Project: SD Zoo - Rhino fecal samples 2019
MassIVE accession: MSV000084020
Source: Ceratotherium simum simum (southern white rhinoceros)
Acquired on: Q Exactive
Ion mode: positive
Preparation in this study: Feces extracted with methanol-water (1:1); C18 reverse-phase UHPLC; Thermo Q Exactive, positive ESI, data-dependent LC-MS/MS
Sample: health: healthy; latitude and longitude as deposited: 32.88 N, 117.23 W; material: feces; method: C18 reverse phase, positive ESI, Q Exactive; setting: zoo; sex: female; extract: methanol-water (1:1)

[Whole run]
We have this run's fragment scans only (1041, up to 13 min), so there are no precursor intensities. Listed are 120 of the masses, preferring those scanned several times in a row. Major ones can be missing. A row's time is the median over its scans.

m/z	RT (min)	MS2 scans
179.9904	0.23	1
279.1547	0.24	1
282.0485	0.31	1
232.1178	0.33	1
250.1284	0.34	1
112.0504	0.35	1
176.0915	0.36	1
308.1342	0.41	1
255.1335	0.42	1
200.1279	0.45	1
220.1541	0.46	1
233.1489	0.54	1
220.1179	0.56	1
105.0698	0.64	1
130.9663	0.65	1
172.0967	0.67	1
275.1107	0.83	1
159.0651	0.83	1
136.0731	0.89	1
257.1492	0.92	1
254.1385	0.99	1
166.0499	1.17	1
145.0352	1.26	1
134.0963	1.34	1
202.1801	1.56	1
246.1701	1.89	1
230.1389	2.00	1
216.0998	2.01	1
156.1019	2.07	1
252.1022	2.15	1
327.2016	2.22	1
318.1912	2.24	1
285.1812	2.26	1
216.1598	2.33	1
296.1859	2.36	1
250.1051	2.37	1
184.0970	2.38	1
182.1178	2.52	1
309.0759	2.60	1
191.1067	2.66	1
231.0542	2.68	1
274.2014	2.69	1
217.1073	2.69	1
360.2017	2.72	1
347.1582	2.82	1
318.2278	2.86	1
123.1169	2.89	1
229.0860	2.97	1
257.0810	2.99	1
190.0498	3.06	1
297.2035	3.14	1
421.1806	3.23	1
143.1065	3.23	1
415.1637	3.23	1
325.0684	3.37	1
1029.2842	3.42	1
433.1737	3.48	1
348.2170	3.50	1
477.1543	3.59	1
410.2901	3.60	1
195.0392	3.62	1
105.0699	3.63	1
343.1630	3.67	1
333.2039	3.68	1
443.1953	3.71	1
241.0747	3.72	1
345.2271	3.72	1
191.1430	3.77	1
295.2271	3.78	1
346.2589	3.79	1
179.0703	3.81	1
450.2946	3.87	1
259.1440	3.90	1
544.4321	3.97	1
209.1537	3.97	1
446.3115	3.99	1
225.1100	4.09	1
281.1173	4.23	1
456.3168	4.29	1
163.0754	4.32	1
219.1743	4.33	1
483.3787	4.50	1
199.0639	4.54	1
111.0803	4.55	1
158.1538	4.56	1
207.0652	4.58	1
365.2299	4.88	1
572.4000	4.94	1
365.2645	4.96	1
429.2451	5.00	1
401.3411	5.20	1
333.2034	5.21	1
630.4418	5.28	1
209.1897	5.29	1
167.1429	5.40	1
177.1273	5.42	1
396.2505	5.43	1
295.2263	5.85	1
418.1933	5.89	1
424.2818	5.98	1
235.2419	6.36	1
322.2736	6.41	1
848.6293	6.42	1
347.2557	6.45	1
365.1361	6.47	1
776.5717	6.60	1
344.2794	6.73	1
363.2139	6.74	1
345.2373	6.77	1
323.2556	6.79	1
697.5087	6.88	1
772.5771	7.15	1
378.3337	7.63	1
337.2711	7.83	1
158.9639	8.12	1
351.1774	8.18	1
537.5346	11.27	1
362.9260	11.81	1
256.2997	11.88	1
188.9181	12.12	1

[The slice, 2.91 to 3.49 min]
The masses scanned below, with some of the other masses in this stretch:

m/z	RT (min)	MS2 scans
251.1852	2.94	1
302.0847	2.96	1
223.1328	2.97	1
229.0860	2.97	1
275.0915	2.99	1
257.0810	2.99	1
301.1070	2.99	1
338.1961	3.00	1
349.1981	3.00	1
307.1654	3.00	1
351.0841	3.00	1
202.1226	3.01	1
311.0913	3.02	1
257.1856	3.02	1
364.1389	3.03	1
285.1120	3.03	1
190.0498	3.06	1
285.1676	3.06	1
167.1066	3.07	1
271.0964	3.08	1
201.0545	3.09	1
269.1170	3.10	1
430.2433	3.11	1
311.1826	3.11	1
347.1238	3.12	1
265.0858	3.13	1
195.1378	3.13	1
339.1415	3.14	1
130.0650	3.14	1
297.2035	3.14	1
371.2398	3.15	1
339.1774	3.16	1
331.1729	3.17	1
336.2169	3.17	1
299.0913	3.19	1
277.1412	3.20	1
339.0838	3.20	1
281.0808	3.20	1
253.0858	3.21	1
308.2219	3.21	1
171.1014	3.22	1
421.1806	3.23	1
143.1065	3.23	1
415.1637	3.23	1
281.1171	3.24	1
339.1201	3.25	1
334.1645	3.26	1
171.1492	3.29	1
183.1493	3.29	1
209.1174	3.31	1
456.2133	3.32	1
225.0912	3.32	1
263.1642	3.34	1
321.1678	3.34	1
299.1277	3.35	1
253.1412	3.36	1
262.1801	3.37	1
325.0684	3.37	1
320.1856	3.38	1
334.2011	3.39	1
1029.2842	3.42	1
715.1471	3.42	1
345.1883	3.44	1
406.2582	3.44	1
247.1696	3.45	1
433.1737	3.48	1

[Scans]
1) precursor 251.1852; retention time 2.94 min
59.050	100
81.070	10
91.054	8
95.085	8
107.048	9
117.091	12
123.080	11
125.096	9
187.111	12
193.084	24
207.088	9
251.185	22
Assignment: [M+H]+ of C12H26O5; best candidate, uncertain: Tetrapropylene glycol, CC(O)COC(C)COC(C)COC(C)CO.
Annotated peaks: m/z 251.185 precursor; m/z 125.096 C8H13O+; m/z 123.080 C8H11O+; m/z 117.091 C6H13O2+; m/z 107.048 C7H7O+; m/z 95.085 C7H11+; m/z 91.054 C7H7+; m/z 81.070 C6H9+; m/z 59.050 C3H7O+
Candidates for C12H26O5 [M+H]+, with the chance of each: Tetrapropylene glycol, CC(O)COC(C)COC(C)COC(C)CO 63%; not listed 37%

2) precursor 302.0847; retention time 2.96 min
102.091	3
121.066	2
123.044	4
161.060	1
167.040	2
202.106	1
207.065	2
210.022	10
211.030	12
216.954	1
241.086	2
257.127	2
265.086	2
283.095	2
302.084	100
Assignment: Formula candidates: C16H16NO3S+ 0.80. Top candidate: [M+H]+ of C16H15NO3S. Assuming C16H16NO3S+: fragments: 241.086 C15H13O3+, 210.022 C9H8NO3S+, 161.060 C10H9O2+, 123.044 C7H7O2+, 121.066 C8H9O+. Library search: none.

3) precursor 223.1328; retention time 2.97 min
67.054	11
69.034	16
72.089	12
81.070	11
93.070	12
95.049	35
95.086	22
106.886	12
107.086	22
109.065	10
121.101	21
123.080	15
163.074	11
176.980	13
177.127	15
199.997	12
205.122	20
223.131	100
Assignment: Composition C13H19O3+; not identified further.
Annotated peaks: m/z 223.131 precursor; m/z 205.122 C13H17O2+ loss of H2O; m/z 177.127 C12H17O+ loss of CH2O2; m/z 123.080 C8H11O+; m/z 121.101 C9H13+; m/z 109.065 C7H9O+; m/z 107.086 C8H11+; m/z 95.086 C7H11+; m/z 95.049 C6H7O+; m/z 93.070 C7H9+; m/z 81.070 C6H9+; m/z 69.034 C4H5O+; m/z 67.054 C5H7+

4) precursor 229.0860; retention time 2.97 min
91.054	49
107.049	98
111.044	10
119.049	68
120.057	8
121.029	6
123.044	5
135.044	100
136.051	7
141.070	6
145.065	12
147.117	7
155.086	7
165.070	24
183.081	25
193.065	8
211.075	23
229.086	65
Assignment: Composition C14H13O3+; not identified further.
Annotated peaks: m/z 229.086 precursor; m/z 211.075 C14H11O2+ loss of H2O; m/z 193.065 C14H9O+ loss of 2 H2O; m/z 183.081 C13H11O+ loss of CH2O2; m/z 165.070 C13H9+ loss of CH2O2 + H2O; m/z 155.086 C12H11+ loss of C2H2O3; m/z 145.065 C10H9O+ loss of C4H4O2; m/z 141.070 C11H9+ loss of C3H4O3; m/z 135.044 C8H7O2+ loss of C6H6O; m/z 123.044 C7H7O2+; m/z 121.029 C7H5O2+; m/z 119.049 C8H7O+; m/z 111.044 C6H7O2+; m/z 107.049 C7H7O+; m/z 91.054 C7H7+

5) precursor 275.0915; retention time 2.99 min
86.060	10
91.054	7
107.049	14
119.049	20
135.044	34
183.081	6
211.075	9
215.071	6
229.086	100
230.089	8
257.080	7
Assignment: Likely formula C15H14O5 ([M+H]+, ion C15H15O5+). Class: Stilbenes.
Annotated peaks: m/z 257.080 C15H13O4+ loss of H2O; m/z 229.086 C14H13O3+ loss of CH2O2; m/z 215.071 C13H11O3+ loss of C2H4O2; m/z 211.075 C14H11O2+ loss of CH2O2 + H2O; m/z 183.081 C13H11O+ loss of C2H4O4; m/z 135.044 C8H7O2+; m/z 119.049 C8H7O+; m/z 107.049 C7H7O+; m/z 91.054 C7H7+

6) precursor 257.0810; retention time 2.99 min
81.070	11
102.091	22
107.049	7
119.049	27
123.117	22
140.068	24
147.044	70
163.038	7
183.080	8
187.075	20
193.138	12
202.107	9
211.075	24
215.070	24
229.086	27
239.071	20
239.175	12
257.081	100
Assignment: Composition C15H13O4+; not identified further.
Annotated peaks: m/z 257.081 precursor; m/z 239.071 C15H11O3+ loss of H2O; m/z 229.086 C14H13O3+ loss of CO; m/z 215.070 C13H11O3+ loss of C2H2O; m/z 211.075 C14H11O2+ loss of CH2O2; m/z 187.075 C12H11O2+ loss of C3H2O2; m/z 183.080 C13H11O+ loss of C2H2O3; m/z 163.038 C9H7O3+ loss of C6H6O; m/z 147.044 C9H7O2+; m/z 119.049 C8H7O+; m/z 107.049 C7H7O+

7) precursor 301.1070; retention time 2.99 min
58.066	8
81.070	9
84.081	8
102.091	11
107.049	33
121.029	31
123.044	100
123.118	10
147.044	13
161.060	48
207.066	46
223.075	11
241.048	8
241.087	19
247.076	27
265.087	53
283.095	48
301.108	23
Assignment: Likely formula C17H16O5 ([M+H]+, ion C17H17O5+).
Annotated peaks: m/z 301.108 precursor; m/z 265.087 C17H13O3+ loss of 2 H2O; m/z 247.076 C17H11O2+ loss of 3 H2O; m/z 241.087 C15H13O3+ loss of C2H4O2; m/z 223.075 C15H11O2+ loss of C2H6O3; m/z 207.066 C11H11O4+ loss of C6H6O; m/z 161.060 C10H9O2+; m/z 147.044 C9H7O2+; m/z 123.044 C7H7O2+; m/z 121.029 C7H5O2+; m/z 107.049 C7H7O+; m/z 81.070 C6H9+

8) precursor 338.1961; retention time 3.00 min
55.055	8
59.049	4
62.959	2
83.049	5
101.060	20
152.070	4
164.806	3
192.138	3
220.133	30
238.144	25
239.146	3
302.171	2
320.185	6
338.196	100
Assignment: Composition C18H28NO5+; not identified further.
Annotated peaks: m/z 338.196 precursor; m/z 320.185 C18H26NO4+ loss of H2O; m/z 238.144 C13H20NO3+; m/z 220.133 C13H18NO2+; m/z 192.138 C12H18NO+; m/z 152.070 C8H10NO2+; m/z 101.060 C5H9O2+; m/z 83.049 C5H7O+; m/z 59.049 C3H7O+; m/z 55.055 C4H7+
Candidates for C18H27NO5 [M+H]+, with the chance of each: Neosarranicine, CC=C(C)C(=O)OC1CCN2CCC(COC(=O)C(=CC)CO)C12 11%; 3,6-tigloyloxy-7-hydroxytropane, CC=C(C)C(=O)OC1CC2C(O)C(OC(=O)C(C)=CC)C(C1)N2C 6%; not listed 83%

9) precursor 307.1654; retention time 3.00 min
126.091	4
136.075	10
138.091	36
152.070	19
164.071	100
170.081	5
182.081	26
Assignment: Composition C16H23N2O4+; not identified further.
Annotated peaks: m/z 182.081 C9H12NO3+; m/z 170.081 C8H12NO3+; m/z 164.071 C9H10NO2+; m/z 152.070 C8H10NO2+; m/z 138.091 C8H12NO+; m/z 136.075 C8H10NO+; m/z 126.091 C7H12NO+

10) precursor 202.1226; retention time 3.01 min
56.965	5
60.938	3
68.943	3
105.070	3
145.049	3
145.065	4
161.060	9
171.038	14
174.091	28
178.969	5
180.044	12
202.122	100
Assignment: Ion formula probably C13H16NO+.

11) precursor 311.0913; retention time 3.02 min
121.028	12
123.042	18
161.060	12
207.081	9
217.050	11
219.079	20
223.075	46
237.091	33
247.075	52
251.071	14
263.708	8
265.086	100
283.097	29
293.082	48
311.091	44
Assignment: Composition C18H15O5+; not identified further.
Annotated peaks: m/z 311.091 precursor; m/z 293.082 C18H13O4+ loss of H2O; m/z 283.097 C17H15O4+ loss of CO; m/z 265.086 C17H13O3+ loss of CH2O2; m/z 251.071 C16H11O3+ loss of C2H4O2; m/z 247.075 C17H11O2+ loss of CH2O2 + H2O; m/z 237.091 C16H13O2+ loss of C2H2O3; m/z 223.075 C15H11O2+ loss of C3H4O3; m/z 217.050 C12H9O4+ loss of C6H6O; m/z 207.081 C15H11O+; m/z 161.060 C10H9O2+; m/z 121.028 C7H5O2+

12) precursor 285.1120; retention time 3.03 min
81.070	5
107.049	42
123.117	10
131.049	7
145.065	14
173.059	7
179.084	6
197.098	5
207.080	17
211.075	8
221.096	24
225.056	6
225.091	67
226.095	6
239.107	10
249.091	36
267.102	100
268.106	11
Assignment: Composition C17H17O4+; not identified further.
Annotated peaks: m/z 267.102 C17H15O3+ loss of H2O; m/z 249.091 C17H13O2+ loss of 2 H2O; m/z 239.107 C16H15O2+ loss of CH2O2; m/z 225.091 C15H13O2+ loss of C2H4O2; m/z 221.096 C16H13O+ loss of CH2O2 + H2O; m/z 211.075 C14H11O2+ loss of C3H6O2; m/z 207.080 C15H11O+ loss of C2H6O3; m/z 173.059 C11H9O2+; m/z 145.065 C10H9O+; m/z 131.049 C9H7O+; m/z 107.049 C7H7O+; m/z 81.070 C6H9+

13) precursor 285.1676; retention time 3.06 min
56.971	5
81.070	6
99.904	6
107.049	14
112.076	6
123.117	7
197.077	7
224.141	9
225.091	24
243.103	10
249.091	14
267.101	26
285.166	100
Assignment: Small ions: 123.117 C9H15+, 112.076 C6H10NO+, 107.049 C7H7O+, 81.070 C6H9+. No confident formula. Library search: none.

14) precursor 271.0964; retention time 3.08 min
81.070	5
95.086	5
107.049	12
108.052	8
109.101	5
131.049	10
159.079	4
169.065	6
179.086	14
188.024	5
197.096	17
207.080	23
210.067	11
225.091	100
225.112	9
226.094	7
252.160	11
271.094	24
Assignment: Likely formula C16H14O4 ([M+H]+, ion C16H15O4+).
Annotated peaks: m/z 271.094 precursor; m/z 225.091 C15H13O2+ loss of CH2O2; m/z 210.067 C14H10O2+•; m/z 207.080 C15H11O+ loss of CH2O2 + H2O; m/z 197.096 C14H13O+ loss of C2H2O3; m/z 179.086 C14H11+ loss of C2H4O4; m/z 169.065 C12H9O+; m/z 131.049 C9H7O+; m/z 107.049 C7H7O+; m/z 81.070 C6H9+
Candidates for C16H14O4 [M+H]+, with the chance of each: 2-(6-hydroxy-9H-xanthen-3-yl)propanoic acid, CC(C(=O)O)c1ccc2c(c1)Oc1cc(O)ccc1C2 15%; O=C(O)Cc1cc(O)cc(C=Cc2ccc(O)cc2)c1 8%; 2-[3-(3-hydroxybenzoyl)phenyl]propanoic acid, CC(C(=O)O)c1cccc(C(=O)c2cccc(O)c2)c1 3%; not listed 74%

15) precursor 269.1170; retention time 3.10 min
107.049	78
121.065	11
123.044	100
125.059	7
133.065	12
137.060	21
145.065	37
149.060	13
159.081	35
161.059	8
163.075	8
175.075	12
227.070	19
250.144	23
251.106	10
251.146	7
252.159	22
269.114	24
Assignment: Composition C17H17O3+; not identified further.
Annotated peaks: m/z 227.070 C14H11O3+ loss of C3H6; m/z 175.075 C11H11O2+ loss of C6H6O; m/z 163.075 C10H11O2+; m/z 161.059 C10H9O2+; m/z 159.081 C11H11O+; m/z 149.060 C9H9O2+; m/z 145.065 C10H9O+; m/z 137.060 C8H9O2+; m/z 133.065 C9H9O+; m/z 125.059 C7H9O2+; m/z 123.044 C7H7O2+; m/z 121.065 C8H9O+; m/z 107.049 C7H7O+

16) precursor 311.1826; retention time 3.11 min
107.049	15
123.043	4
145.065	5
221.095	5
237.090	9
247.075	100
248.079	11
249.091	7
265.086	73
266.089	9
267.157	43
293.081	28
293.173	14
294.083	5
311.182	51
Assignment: Ion formula probably C15H28NaO5+. This scan alone may not settle the call. Much of the strong signal is not assigned to this ion.

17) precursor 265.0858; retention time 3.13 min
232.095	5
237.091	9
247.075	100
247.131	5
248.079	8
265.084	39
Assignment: Composition C17H13O3+; not identified further.
Annotated peaks: m/z 265.084 precursor; m/z 247.075 C17H11O2+ loss of H2O; m/z 237.091 C16H13O2+ loss of CO

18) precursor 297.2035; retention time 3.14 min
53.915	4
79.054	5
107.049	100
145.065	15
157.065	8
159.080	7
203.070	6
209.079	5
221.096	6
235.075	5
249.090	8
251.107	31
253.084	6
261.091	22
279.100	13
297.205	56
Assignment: Small ions: 79.054 C6H7+. No confident formula. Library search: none.

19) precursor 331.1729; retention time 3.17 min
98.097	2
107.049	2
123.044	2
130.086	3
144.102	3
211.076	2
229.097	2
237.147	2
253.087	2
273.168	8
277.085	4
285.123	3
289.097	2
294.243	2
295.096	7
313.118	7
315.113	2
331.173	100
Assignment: Small ions: 144.102 C7H14NO2+, 130.086 C6H12NO2+, 123.044 C7H7O2+, 107.049 C7H7O+, 98.097 C6H12N+. No confident formula. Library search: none.

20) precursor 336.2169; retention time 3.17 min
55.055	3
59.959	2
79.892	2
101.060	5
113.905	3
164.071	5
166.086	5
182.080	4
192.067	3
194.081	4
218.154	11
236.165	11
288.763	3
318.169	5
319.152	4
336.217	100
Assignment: Likely formula C19H29NO4 ([M+H]+, ion C19H30NO4+).
Annotated peaks: m/z 336.217 precursor; m/z 236.165 C14H22NO2+; m/z 218.154 C14H20NO+; m/z 194.081 C10H12NO3+; m/z 182.080 C9H12NO3+; m/z 166.086 C9H12NO2+; m/z 164.071 C9H10NO2+; m/z 101.060 C5H9O2+; m/z 55.055 C4H7+
Candidates for C19H29NO4 [M+H]+, with the chance of each: CC(C)(C)OC(=O)NC(CC(=O)O)Cc1ccc(C(C)(C)C)cc1 16%; CCOC(=O)C1=C(C)NC(C)=C(C(=O)OCC)C1C1CCCCC1 8%; CC(C)(C)OC(=O)N(CCCC(=O)O)C1=C2CCC3CC(C1)CC23 4%; not listed 72%

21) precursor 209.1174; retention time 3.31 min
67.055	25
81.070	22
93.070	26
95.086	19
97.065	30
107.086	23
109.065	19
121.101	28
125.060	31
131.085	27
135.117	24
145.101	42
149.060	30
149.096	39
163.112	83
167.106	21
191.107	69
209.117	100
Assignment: [M+H-H2O]+ of C12H18O4; a weak lead is 12-hydroxyjasmonic acid, O=C(O)CC1CCC(=O)C1CC=CCCO or something close to it.
Annotated peaks: m/z 209.117 precursor; m/z 191.107 C12H15O2+ loss of H2O; m/z 167.106 C10H15O2+ loss of C2H2O; m/z 163.112 C11H15O+ loss of CH2O2; m/z 149.096 C10H13O+ loss of C2H4O2; m/z 149.060 C9H9O2+ loss of C3H8O; m/z 145.101 C11H13+ loss of CH2O2 + H2O; m/z 135.117 C10H15+ loss of C2H2O3; m/z 131.085 C10H11+ loss of C2H6O3; m/z 125.060 C7H9O2+ loss of C5H8O; m/z 121.101 C9H13+ loss of C3H4O3; m/z 109.065 C7H9O+; m/z 107.086 C8H11+; m/z 97.065 C6H9O+; m/z 95.086 C7H11+; m/z 93.070 C7H9+; m/z 81.070 C6H9+; m/z 67.055 C5H7+
Candidates for C12H18O4 [M+H-H2O]+, with the chance of each: 12-hydroxyjasmonic acid, O=C(O)CC1CCC(=O)C1CC=CCCO 22%; 4'-hydroxyjasmonic acid, CC(O)C=CCC1C(=O)CCC1CC(=O)O 6%; not listed 72%

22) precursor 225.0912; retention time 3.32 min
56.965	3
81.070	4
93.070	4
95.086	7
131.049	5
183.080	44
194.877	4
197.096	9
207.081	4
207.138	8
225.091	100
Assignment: Composition C15H13O2+; not identified further. Possibly formed in the source.
Annotated peaks: m/z 225.091 precursor; m/z 207.081 C15H11O+ loss of H2O; m/z 197.096 C14H13O+ loss of CO; m/z 183.080 C13H11O+ loss of C2H2O; m/z 131.049 C9H7O+ loss of C6H6O; m/z 93.070 C7H9+

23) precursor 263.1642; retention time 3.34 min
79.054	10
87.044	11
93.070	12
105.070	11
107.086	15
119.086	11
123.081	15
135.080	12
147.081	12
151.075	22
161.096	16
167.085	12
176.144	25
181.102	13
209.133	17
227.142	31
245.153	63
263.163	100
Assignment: Composition C16H23O3+; not identified further.
Annotated peaks: m/z 263.163 precursor; m/z 245.153 C16H21O2+ loss of H2O; m/z 227.142 C16H19O+ loss of 2 H2O; m/z 209.133 C16H17+ loss of 3 H2O; m/z 181.102 C14H13+; m/z 167.085 C13H11+; m/z 161.096 C11H13O+; m/z 151.075 C9H11O2+; m/z 147.081 C10H11O+; m/z 135.080 C9H11O+; m/z 123.081 C8H11O+; m/z 119.086 C9H11+; m/z 107.086 C8H11+; m/z 105.070 C8H9+; m/z 93.070 C7H9+; m/z 87.044 C4H7O2+; m/z 79.054 C6H7+
Candidates, with the chance of each: CC1CCCC=CC2CC(O)CC2C(O)C=CC(=O)O1 as [M+H-H2O]+ 27%; 10-(5-ethylfuran-2-yl)deca-5,8-dienoic acid, CCc1ccc(CC=CCC=CCCCC(=O)O)o1 as [M+H]+ 4%; not listed 69%

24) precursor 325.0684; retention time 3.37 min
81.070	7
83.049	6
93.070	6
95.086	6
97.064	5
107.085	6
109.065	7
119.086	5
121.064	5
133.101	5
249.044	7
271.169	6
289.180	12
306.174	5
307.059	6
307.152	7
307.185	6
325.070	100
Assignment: Ion formula probably C16H14NaO6+.

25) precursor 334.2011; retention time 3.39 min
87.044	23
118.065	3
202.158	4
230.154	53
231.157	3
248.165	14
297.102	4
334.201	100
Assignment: Composition C19H28NO4+; not identified further.
Annotated peaks: m/z 334.201 precursor; m/z 248.165 C15H22NO2+ loss of C4H6O2; m/z 230.154 C15H20NO+; m/z 202.158 C14H20N+; m/z 118.065 C8H8N+; m/z 87.044 C4H7O2+

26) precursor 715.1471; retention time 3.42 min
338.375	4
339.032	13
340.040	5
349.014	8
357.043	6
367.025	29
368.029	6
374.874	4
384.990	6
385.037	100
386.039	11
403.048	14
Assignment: Formula candidates: C20H37N4O20P2+ 0.24. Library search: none.

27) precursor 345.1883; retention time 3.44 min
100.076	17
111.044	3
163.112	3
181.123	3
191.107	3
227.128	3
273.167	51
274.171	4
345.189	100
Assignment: [M+Na]+ of C15H30O7; best candidate, uncertain: CCCCOCCOCCOCCOCCOCCC(=O)O.
Annotated peaks: m/z 345.189 precursor; m/z 273.167 C12H26NaO5+ loss of C3H4O2; m/z 227.128 C12H19O4+; m/z 191.107 C12H15O2+; m/z 181.123 C11H17O2+; m/z 163.112 C11H15O+; m/z 111.044 C6H7O2+
Candidates for C15H30O7 [M+Na]+, with the chance of each: CCCCOCCOCCOCCOCCOCCC(=O)O 67%; not listed 33%

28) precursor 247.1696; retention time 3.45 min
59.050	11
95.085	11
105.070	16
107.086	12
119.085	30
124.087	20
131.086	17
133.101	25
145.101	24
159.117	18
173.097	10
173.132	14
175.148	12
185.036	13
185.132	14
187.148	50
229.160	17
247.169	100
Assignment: Precursor ion composition C16H23O2+; no structure assigned.
Annotated peaks: m/z 247.169 precursor; m/z 187.148 C14H19+ loss of C2H4O2; m/z 185.132 C14H17+ loss of C2H6O2; m/z 175.148 C13H19+ loss of C3H4O2; m/z 173.132 C13H17+ loss of C3H6O2; m/z 173.097 C12H13O+ loss of C4H10O; m/z 159.117 C12H15+ loss of C4H8O2; m/z 145.101 C11H13+; m/z 133.101 C10H13+; m/z 131.086 C10H11+; m/z 119.085 C9H11+; m/z 107.086 C8H11+; m/z 105.070 C8H9+; m/z 95.085 C7H11+; m/z 59.050 C3H7O+

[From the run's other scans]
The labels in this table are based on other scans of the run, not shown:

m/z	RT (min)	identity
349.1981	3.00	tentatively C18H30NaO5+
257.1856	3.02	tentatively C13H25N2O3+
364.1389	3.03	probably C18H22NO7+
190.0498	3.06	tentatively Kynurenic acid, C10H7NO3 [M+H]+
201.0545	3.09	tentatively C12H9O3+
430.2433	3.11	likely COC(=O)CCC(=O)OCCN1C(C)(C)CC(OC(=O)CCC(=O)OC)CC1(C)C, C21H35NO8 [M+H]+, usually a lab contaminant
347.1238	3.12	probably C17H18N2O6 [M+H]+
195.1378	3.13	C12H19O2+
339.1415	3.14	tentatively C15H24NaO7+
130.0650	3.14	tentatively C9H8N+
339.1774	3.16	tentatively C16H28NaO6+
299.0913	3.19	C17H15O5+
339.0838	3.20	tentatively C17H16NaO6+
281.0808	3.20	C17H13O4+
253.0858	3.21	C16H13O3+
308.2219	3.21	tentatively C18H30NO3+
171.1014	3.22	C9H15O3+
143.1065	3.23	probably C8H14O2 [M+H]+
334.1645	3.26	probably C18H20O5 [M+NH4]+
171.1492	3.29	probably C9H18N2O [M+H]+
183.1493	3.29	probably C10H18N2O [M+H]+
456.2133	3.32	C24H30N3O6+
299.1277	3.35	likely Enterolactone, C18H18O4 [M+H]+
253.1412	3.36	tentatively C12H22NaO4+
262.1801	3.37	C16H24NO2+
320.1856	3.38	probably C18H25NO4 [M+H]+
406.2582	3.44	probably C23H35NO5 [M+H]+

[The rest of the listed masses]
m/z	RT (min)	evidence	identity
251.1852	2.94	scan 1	tentatively Tetrapropylene glycol, C12H26O5 [M+H]+, usually a lab contaminant
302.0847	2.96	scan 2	unknown
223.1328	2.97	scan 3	C13H19O3+
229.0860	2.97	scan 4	C14H13O3+
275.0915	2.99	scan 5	probably C15H14O5 [M+H]+
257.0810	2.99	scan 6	C15H13O4+
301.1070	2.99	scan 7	probably C17H16O5 [M+H]+
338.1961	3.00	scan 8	C18H28NO5+
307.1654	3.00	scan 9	C16H23N2O4+
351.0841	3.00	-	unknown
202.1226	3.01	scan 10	tentatively C13H16NO+
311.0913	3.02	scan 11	C18H15O5+
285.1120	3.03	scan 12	C17H17O4+
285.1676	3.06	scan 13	unknown
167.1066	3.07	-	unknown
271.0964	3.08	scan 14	probably C16H14O4 [M+H]+
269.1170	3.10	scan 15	C17H17O3+
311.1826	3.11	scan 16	tentatively C15H28NaO5+ (the spectrum may be mixed)
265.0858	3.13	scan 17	C17H13O3+
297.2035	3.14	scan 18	unknown
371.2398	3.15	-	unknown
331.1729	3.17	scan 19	unknown
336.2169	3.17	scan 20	probably C19H29NO4 [M+H]+
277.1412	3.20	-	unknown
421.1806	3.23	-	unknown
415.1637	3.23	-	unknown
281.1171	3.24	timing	probably [M+H-2H2O]+ of the molecule that gives 334.1645 (C18H20O5)
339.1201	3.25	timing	probably [M+Na]+ of the molecule that gives 334.1645 (C18H20O5)
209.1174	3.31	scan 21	tentatively 12-hydroxyjasmonic acid or an isomer, C12H18O4 [M+H-H2O]+
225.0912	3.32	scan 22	C15H13O2+
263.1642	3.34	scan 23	C16H23O3+
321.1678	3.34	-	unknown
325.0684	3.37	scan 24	tentatively C16H14NaO6+
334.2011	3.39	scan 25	C19H28NO4+
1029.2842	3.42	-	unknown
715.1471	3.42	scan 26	unknown
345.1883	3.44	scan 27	tentatively CCCCOCCOCCOCCOCCOCCC(=O)O, C15H30O7 [M+Na]+, usually a lab contaminant
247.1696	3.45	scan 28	C16H23O2+
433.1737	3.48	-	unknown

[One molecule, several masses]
- At 3.26 min, 3 masses probably come from one molecule, C18H20O5: 334.1645 [M+NH4]+, 339.1201 [M+Na]+ and 281.1171 [M+H-2H2O]+.